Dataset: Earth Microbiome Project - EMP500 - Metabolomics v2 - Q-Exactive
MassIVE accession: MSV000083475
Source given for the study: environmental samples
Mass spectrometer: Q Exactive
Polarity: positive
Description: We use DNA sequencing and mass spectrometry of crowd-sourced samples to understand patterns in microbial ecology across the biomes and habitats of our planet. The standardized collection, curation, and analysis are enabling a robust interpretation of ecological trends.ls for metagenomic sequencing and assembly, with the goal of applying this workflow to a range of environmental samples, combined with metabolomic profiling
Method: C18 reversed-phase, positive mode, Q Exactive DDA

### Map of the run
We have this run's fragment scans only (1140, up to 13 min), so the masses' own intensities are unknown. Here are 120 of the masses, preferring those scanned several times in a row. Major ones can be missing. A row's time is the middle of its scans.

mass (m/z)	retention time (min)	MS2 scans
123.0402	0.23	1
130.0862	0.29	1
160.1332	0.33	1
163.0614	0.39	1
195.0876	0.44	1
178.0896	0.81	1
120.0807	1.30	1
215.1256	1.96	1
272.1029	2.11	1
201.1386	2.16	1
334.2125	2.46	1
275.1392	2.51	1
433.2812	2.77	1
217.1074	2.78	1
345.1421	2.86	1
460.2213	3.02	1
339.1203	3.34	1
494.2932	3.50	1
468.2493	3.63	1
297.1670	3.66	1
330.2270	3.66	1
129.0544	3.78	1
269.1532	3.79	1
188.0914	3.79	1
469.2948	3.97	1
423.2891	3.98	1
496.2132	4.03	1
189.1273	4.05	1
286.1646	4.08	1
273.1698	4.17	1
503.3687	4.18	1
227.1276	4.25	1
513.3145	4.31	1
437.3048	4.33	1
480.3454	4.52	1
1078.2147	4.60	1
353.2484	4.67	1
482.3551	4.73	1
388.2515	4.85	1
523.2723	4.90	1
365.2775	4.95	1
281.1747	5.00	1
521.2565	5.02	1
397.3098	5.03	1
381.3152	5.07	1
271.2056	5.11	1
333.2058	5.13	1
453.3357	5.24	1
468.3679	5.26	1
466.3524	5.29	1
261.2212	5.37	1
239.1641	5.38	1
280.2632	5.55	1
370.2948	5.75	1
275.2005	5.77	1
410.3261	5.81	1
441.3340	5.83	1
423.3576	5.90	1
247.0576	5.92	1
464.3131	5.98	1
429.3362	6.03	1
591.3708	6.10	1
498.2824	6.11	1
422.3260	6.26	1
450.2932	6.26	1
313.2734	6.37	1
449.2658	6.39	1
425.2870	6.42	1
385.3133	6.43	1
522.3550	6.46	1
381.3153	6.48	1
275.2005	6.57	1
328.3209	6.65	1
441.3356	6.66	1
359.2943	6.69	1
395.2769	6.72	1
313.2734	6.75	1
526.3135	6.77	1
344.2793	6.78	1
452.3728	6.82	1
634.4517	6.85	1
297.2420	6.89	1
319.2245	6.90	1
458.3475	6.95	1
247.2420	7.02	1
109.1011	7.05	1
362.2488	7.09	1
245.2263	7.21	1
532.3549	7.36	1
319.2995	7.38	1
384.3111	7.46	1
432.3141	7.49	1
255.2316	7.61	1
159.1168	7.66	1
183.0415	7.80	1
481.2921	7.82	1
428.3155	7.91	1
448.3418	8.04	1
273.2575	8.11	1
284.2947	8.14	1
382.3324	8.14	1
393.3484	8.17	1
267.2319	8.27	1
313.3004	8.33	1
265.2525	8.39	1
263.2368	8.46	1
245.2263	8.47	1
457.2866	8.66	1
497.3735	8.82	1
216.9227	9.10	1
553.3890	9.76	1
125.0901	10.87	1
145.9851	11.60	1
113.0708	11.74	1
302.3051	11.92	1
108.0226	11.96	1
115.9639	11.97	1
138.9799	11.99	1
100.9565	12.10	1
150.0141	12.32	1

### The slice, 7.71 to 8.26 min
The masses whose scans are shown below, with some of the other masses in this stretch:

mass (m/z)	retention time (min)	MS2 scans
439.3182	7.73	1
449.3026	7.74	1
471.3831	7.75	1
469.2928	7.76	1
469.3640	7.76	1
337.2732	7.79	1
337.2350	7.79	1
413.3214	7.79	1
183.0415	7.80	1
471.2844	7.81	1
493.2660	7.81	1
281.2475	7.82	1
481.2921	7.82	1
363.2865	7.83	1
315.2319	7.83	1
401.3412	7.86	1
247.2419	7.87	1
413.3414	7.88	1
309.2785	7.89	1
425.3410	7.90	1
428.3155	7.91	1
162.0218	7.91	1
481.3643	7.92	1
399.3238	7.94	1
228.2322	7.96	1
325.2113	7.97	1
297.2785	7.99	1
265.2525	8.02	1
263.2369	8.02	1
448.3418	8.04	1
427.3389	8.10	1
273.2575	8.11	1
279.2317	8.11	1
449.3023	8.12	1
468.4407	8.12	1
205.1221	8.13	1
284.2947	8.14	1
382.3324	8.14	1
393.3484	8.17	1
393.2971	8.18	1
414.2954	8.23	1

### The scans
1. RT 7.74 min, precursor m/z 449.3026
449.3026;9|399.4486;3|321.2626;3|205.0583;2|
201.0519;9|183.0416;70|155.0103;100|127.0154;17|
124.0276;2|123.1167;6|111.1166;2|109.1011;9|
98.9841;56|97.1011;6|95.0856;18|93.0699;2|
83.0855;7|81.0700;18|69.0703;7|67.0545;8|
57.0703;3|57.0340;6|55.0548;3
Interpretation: Tentatively the lipid LPA O-20:2 (C23H45O6P, [M+H]+).
Peaks:
m/z 449.3026 precursor
m/z 201.0519 C5H14O6P+
m/z 183.0416 C5H12O5P+
m/z 155.0103 C3H8O5P+
m/z 127.0154 C2H8O4P+
m/z 123.1167 C9H15+
m/z 109.1011 C8H13+
m/z 98.9841 H4O4P+
m/z 97.1011 C7H13+
m/z 95.0856 C7H11+
m/z 83.0855 C6H11+
m/z 81.0700 C6H9+
m/z 69.0703 C5H9+
m/z 67.0545 C5H7+
m/z 57.0340 C3H5O+

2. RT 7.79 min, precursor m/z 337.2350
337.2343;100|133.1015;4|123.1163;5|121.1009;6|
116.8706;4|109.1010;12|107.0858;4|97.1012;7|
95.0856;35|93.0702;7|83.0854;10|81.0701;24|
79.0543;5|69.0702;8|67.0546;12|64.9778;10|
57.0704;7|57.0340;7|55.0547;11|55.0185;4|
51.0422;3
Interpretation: Tentative composition C18H34NaO4+.
Peaks:
m/z 337.2343 precursor
m/z 133.1015 C10H13+
m/z 123.1163 C9H15+
m/z 121.1009 C9H13+
m/z 109.1010 C8H13+
m/z 107.0858 C8H11+
m/z 97.1012 C7H13+
m/z 95.0856 C7H11+
m/z 93.0702 C7H9+
m/z 83.0854 C6H11+
m/z 81.0701 C6H9+
m/z 79.0543 C6H7+
m/z 69.0702 C5H9+
m/z 67.0546 C5H7+
m/z 57.0704 C4H9+
m/z 57.0340 C3H5O+
m/z 55.0547 C4H7+
m/z 55.0185 C3H3O+

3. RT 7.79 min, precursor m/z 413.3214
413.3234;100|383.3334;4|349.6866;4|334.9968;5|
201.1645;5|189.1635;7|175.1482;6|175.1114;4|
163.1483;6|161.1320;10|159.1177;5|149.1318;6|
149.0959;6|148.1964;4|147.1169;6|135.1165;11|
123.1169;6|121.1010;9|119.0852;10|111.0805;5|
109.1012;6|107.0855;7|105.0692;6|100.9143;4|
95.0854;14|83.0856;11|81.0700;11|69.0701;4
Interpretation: Small ions: 163.1483 C12H19+, 161.1320 C12H17+, 149.0959 C10H13O+, 147.1169 C11H15+, 135.1165 C10H15+, 123.1169 C9H15+, 121.1010 C9H13+, 119.0852 C9H11+, 111.0805 C7H11O+, 109.1012 C8H13+, 107.0855 C8H11+, 95.0854 C7H11+, 83.0856 C6H11+, 81.0700 C6H9+, 69.0701 C5H9+. Formula candidates: C31H41+ 0.08. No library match.

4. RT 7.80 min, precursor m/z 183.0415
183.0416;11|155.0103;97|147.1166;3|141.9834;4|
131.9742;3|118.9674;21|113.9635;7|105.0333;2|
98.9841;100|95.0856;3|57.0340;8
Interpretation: Likely formula C5H11O5P ([M+H]+, ion C5H12O5P+).
Chance of each structure for C5H11O5P [M+H]+:
0.20 ethyl oxiran-2-ylmethyl hydrogen phosphate, CCOP(=O)(O)OCC1CO1
0.09 CCOP1(=O)OCC(CO)O1 (in silico)
0.03 CCOP1(=O)OCC(O)CO1 (in silico)
0.68 not listed
Peaks:
m/z 183.0416 precursor
m/z 155.0103 C3H8O5P+ (loss of C2H4)
m/z 98.9841 H4O4P+ (loss of C5H8O)
m/z 57.0340 C3H5O+

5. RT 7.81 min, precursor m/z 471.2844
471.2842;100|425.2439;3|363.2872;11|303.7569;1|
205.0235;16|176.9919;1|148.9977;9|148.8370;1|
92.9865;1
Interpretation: Appears at about the same time as scan 1, and together they fit one molecule, C23H45O6P, as [M+H]+ there and [M+Na]+ here. That would make the ion C23H45NaO6P+.
Chance of each structure for C23H45O6P [M+Na]+:
0.06 CCCCCCCCC=CCCCCCCCC1OCC(COP(=O)(OC)OC)O1
0.04 CCCCCCCCC=CCCCCCCCC1OCC(COP(=O)(O)OCC)O1 (in silico)
0.90 not listed
Peaks:
m/z 471.2842 precursor
m/z 425.2439 C21H39NaO5P+ (loss of C2H6O)
m/z 363.2872 C21H40NaO3+
m/z 205.0235 C5H11NaO5P+
m/z 176.9919 C3H7NaO5P+
m/z 148.9977 C2H7NaO4P+

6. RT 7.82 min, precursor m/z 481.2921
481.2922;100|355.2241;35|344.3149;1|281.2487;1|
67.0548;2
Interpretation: Likely formula C28H42O5 ([M+Na]+, ion C28H42NaO5+). A better scan would help confirm this.
Peaks:
m/z 481.2922 precursor
m/z 355.2241 C21H32NaO3+
m/z 67.0548 C5H7+

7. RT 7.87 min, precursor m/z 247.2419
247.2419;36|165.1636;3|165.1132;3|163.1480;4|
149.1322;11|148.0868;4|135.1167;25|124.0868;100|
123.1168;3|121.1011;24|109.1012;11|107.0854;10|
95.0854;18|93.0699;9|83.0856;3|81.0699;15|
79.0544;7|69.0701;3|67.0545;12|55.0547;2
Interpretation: The ion is C18H31+.
Chance of each structure:
0.16 octadeca-7,9,12-trien-6-ol, CCCCCC=CCC=CC=CC(O)CCCCC as [M+H-H2O]+
0.08 octadeca-9,12,15-trien-8-ol, CCC=CCC=CCC=CC(O)CCCCCCC as [M+H-H2O]+
0.06 octadeca-3,6,9,12-tetraene, CCC=CCC=CCC=CCC=CCCCCC as [M+H]+
0.70 not listed
Peaks:
m/z 247.2419 precursor
m/z 163.1480 C12H19+ (loss of C6H12)
m/z 149.1322 C11H17+ (loss of C7H14)
m/z 135.1167 C10H15+
m/z 121.1011 C9H13+
m/z 109.1012 C8H13+
m/z 107.0854 C8H11+
m/z 95.0854 C7H11+
m/z 93.0699 C7H9+
m/z 81.0699 C6H9+
m/z 79.0544 C6H7+
m/z 67.0545 C5H7+

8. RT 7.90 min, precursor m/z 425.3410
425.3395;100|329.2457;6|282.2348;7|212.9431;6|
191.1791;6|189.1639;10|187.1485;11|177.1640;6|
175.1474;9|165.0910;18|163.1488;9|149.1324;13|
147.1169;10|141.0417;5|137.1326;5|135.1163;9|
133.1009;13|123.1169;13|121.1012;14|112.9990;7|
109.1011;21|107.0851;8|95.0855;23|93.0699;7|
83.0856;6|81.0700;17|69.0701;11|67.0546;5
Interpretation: [M+H]+ of C29H44O2; a weak lead is alpha-Tocotrienol, CC(C)=CCCC(C)=CCCC(C)=CCCC1(C)CCc2c(C)c(O)c(C)c(C)c2O1 or something close to it. Likely class: Prenol lipids.
Chance of each structure:
0.42 alpha-Tocotrienol, CC(C)=CCCC(C)=CCCC(C)=CCCC1(C)CCc2c(C)c(O)c(C)c(C)c2O1 as [M+H]+
0.07 C=C(CCC=C(C)CCC=C(C)CCC=C(C)C)CCc1c(C)c(O)c(C)c(C)c1O as [M+H]+
0.05 CC(C)=CCCC(C)=CCCC(C)=CCCC(C)(O)CCc1c(C)c(O)c(C)c(C)c1O as [M+H-H2O]+
0.04 C=CC(=C(C)CCC=C(C)CCCC(C)C)C1(C)CCc2c(C)c(O)c(C)c(C)c2O1 as [M+H]+
0.04 CC(C)=CCCC(C)=CCCC(C)=CCCC(C)(O)CCc1c(C)c(C)c(O)c(O)c1C as [M+H-H2O]+
0.38 not listed
Peaks:
m/z 425.3395 precursor
m/z 282.2348 C21H30+•
m/z 191.1791 C14H23+
m/z 189.1639 C14H21+
m/z 187.1485 C14H19+
m/z 177.1640 C13H21+
m/z 175.1474 C13H19+
m/z 165.0910 C10H13O2+
m/z 163.1488 C12H19+
m/z 149.1324 C11H17+
m/z 147.1169 C11H15+
m/z 137.1326 C10H17+
m/z 135.1163 C10H15+
m/z 133.1009 C10H13+
m/z 123.1169 C9H15+
m/z 121.1012 C9H13+
m/z 109.1011 C8H13+
m/z 107.0851 C8H11+
m/z 95.0855 C7H11+
m/z 93.0699 C7H9+
m/z 83.0856 C6H11+
m/z 81.0700 C6H9+
m/z 69.0701 C5H9+
m/z 67.0546 C5H7+

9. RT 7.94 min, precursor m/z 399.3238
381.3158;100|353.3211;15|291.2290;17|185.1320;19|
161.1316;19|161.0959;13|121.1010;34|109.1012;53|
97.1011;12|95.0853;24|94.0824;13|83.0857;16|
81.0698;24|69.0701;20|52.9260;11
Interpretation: Small ions: 121.1010 C9H13+, 109.1012 C8H13+, 97.1011 C7H13+, 95.0853 C7H11+, 83.0857 C6H11+, 81.0698 C6H9+, 69.0701 C5H9+. No formula scored well. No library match.

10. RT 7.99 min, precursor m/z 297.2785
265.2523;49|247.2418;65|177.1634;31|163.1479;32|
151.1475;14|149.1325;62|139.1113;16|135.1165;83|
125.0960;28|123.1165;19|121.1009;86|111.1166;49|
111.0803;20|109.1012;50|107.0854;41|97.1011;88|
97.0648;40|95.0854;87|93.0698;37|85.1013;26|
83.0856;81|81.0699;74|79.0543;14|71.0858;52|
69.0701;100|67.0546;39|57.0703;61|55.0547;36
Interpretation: Tentatively the lipid FA 18:1 methyl ester (C19H36O2, [M+H]+).
Peaks:
m/z 265.2523 C18H33O+ (loss of CH4O)
m/z 247.2418 C18H31+
m/z 163.1479 C12H19+
m/z 151.1475 C11H19+
m/z 149.1325 C11H17+
m/z 139.1113 C9H15O+
m/z 135.1165 C10H15+
m/z 125.0960 C8H13O+
m/z 123.1165 C9H15+
m/z 121.1009 C9H13+
m/z 111.1166 C8H15+
m/z 111.0803 C7H11O+
m/z 109.1012 C8H13+
m/z 107.0854 C8H11+
m/z 97.1011 C7H13+
m/z 97.0648 C6H9O+
m/z 95.0854 C7H11+
m/z 93.0698 C7H9+
m/z 85.1013 C6H13+
m/z 83.0856 C6H11+
m/z 81.0699 C6H9+
m/z 79.0543 C6H7+
m/z 71.0858 C5H11+
m/z 69.0701 C5H9+
m/z 67.0546 C5H7+
m/z 57.0703 C4H9+
m/z 55.0547 C4H7+

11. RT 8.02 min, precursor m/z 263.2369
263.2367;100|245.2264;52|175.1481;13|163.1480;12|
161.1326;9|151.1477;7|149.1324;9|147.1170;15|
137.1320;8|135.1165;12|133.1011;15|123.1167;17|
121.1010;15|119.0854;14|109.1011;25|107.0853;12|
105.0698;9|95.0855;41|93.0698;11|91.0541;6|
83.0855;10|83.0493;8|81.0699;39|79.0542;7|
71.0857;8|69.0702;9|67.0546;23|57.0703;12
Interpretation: The ion is C18H31O+. Likely class: Fatty Acyls.
Peaks:
m/z 263.2367 precursor
m/z 245.2264 C18H29+ (loss of H2O)
m/z 175.1481 C13H19+ (loss of C5H12O)
m/z 163.1480 C12H19+
m/z 161.1326 C12H17+
m/z 151.1477 C11H19+
m/z 149.1324 C11H17+
m/z 147.1170 C11H15+
m/z 137.1320 C10H17+
m/z 135.1165 C10H15+
m/z 133.1011 C10H13+
m/z 123.1167 C9H15+
m/z 121.1010 C9H13+
m/z 119.0854 C9H11+
m/z 109.1011 C8H13+
m/z 107.0853 C8H11+
m/z 105.0698 C8H9+
m/z 95.0855 C7H11+
m/z 93.0698 C7H9+
m/z 91.0541 C7H7+
m/z 83.0855 C6H11+
m/z 83.0493 C5H7O+
m/z 81.0699 C6H9+
m/z 79.0542 C6H7+
m/z 71.0857 C5H11+
m/z 69.0702 C5H9+
m/z 67.0546 C5H7+
m/z 57.0703 C4H9+

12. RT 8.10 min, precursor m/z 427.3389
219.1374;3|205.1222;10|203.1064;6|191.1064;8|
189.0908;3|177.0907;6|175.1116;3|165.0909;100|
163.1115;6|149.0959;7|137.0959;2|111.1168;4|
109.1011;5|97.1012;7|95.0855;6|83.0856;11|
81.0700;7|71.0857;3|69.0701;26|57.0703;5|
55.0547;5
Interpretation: Small ions: 165.0909 C10H13O2+, 163.1115 C11H15O+, 149.0959 C10H13O+, 97.1012 C7H13+, 95.0855 C7H11+, 83.0856 C6H11+, 81.0700 C6H9+, 69.0701 C5H9+, 57.0703 C4H9+, 55.0547 C4H7+. No formula scored well. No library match.

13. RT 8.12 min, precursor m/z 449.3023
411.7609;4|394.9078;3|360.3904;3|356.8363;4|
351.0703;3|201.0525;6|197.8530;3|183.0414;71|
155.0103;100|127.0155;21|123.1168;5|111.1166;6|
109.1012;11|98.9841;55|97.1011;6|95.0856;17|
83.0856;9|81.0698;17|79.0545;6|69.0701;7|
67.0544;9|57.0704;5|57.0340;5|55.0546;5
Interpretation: Tentatively the lipid LPA O-20:2 (C23H45O6P, [M+H]+).
Peaks:
m/z 201.0525 C5H14O6P+
m/z 183.0414 C5H12O5P+
m/z 155.0103 C3H8O5P+
m/z 127.0155 C2H8O4P+
m/z 123.1168 C9H15+
m/z 111.1166 C8H15+
m/z 109.1012 C8H13+
m/z 98.9841 H4O4P+
m/z 97.1011 C7H13+
m/z 95.0856 C7H11+
m/z 83.0856 C6H11+
m/z 81.0698 C6H9+
m/z 79.0545 C6H7+
m/z 69.0701 C5H9+
m/z 67.0544 C5H7+
m/z 57.0704 C4H9+
m/z 57.0340 C3H5O+
m/z 55.0546 C4H7+

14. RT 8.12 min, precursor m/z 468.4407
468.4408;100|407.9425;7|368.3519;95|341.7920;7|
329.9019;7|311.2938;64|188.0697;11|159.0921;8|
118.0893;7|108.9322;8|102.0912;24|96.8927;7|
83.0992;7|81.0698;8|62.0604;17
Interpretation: [M+H]+ of C29H57NO3; a weak lead is CCCCCCCCCCCCCCCCCC(=O)OCCN1C(C)(C)CC(O)CC1(C)C or something close to it. Likely class: Fatty Acyls.
Peaks:
m/z 468.4408 precursor
m/z 368.3519 C23H46NO2+
m/z 311.2938 C20H39O2+
m/z 102.0912 C5H12NO+
m/z 81.0698 C6H9+
m/z 62.0604 C2H8NO+

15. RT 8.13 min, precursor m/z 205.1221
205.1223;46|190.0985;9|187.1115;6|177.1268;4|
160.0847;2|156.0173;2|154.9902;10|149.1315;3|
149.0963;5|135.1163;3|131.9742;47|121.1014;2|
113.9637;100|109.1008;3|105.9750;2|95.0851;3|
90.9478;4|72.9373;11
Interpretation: Likely inorganic or metal-containing ion.

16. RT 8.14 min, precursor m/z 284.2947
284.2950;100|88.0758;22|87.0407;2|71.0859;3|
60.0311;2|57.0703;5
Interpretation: [M+H]+ of C18H37NO; a weak lead is 4-tetradecylmorpholine, CCCCCCCCCCCCCCN1CCOCC1 or something close to it.
Peaks:
m/z 284.2950 precursor
m/z 88.0758 C4H10NO+
m/z 71.0859 C5H11+
m/z 57.0703 C4H9+

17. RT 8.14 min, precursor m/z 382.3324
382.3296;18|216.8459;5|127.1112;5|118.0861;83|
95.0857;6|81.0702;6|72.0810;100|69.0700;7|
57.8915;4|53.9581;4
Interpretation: Probably FA 18:1 amide of valine, C23H43NO3, as [M+H]+.
Peaks:
m/z 382.3296 precursor
m/z 127.1112 C8H15O+
m/z 118.0861 C5H12NO2+
m/z 95.0857 C7H11+
m/z 81.0702 C6H9+
m/z 72.0810 C4H10N+
m/z 69.0700 C5H9+

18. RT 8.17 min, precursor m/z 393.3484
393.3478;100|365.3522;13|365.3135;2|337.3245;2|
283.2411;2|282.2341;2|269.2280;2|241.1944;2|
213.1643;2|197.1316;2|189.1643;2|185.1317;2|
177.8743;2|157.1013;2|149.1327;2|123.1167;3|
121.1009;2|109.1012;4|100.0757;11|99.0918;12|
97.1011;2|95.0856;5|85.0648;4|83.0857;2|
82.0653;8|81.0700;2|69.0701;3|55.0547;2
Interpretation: Small ions: 157.1013 C12H13+, 149.1327 C11H17+, 123.1167 C9H15+, 121.1009 C9H13+, 109.1012 C8H13+, 100.0757 C5H10NO+, 99.0918 C5H11N2+, 97.1011 C7H13+, 95.0856 C7H11+, 85.0648 C5H9O+, 83.0857 C6H11+, 82.0653 C5H8N+, 81.0700 C6H9+, 69.0701 C5H9+, 55.0547 C4H7+. Formula candidates: C24H45N2O2+ 0.16. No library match.

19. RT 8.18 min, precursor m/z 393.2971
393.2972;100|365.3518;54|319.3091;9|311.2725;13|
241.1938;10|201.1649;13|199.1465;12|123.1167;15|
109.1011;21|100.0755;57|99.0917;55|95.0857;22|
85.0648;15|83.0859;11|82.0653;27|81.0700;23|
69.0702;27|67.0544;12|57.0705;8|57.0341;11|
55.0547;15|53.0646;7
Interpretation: Tentative composition C22H42NaO4+. Another ion of the same compound would help confirm this.

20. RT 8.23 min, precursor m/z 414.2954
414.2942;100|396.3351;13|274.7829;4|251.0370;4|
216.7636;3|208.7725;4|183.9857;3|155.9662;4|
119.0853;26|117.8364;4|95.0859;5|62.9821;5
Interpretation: Small ions: 119.0853 C9H11+, 95.0859 C7H11+. No formula scored well. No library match.

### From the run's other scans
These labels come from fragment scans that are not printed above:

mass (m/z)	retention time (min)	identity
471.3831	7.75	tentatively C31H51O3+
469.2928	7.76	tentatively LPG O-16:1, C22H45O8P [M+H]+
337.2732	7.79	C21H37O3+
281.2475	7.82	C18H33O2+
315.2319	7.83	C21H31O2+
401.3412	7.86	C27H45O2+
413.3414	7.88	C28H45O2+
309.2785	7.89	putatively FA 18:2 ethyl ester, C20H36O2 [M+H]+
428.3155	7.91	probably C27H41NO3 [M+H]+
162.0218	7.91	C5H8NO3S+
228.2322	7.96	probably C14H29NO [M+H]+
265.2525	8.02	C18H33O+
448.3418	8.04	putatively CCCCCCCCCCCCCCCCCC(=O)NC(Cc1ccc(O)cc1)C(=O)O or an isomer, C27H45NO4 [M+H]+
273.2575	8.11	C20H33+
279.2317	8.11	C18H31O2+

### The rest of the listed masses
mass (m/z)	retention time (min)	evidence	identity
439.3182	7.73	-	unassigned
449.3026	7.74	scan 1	tentatively LPA O-20:2, C23H45O6P [M+H]+
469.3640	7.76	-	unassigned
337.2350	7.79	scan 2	tentatively C18H34NaO4+
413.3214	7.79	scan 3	unassigned
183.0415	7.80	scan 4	probably C5H11O5P [M+H]+
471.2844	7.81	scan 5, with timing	probably [M+Na]+ of the molecule that gives 449.3026 (tentatively LPA O-20:2)
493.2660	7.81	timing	probably [M+2Na-H]+ of the molecule that gives 449.3026 (tentatively LPA O-20:2)
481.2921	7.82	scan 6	probably C28H42O5 [M+Na]+
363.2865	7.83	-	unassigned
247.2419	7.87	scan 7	C18H31+
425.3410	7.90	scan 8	tentatively alpha-Tocotrienol or an isomer, C29H44O2 [M+H]+
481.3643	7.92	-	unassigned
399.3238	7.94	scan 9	unassigned
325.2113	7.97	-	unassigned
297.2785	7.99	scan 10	tentatively FA 18:1 methyl ester, C19H36O2 [M+H]+
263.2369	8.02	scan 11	C18H31O+
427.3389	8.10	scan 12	unassigned
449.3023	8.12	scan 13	tentatively LPA O-20:2, C23H45O6P [M+H]+
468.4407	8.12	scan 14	tentatively CCCCCCCCCCCCCCCCCC(=O)OCCN1C(C)(C)CC(O)CC1(C)C or an isomer, C29H57NO3 [M+H]+, usually a lab contaminant
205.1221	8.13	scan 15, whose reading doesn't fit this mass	unassigned
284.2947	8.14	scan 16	tentatively 4-tetradecylmorpholine or an isomer, C18H37NO [M+H]+, usually a lab contaminant
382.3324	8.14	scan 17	likely FA 18:1 amide of valine, C23H43NO3 [M+H]+
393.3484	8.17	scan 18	unassigned
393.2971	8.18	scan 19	tentatively C22H42NaO4+
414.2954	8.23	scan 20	unassigned

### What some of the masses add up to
- At 7.74 min, 3 masses probably come from one molecule, tentatively LPA O-20:2 (C23H45O6P): 449.3026 [M+H]+, 471.2844 [M+Na]+ and 493.2660 [M+2Na-H]+.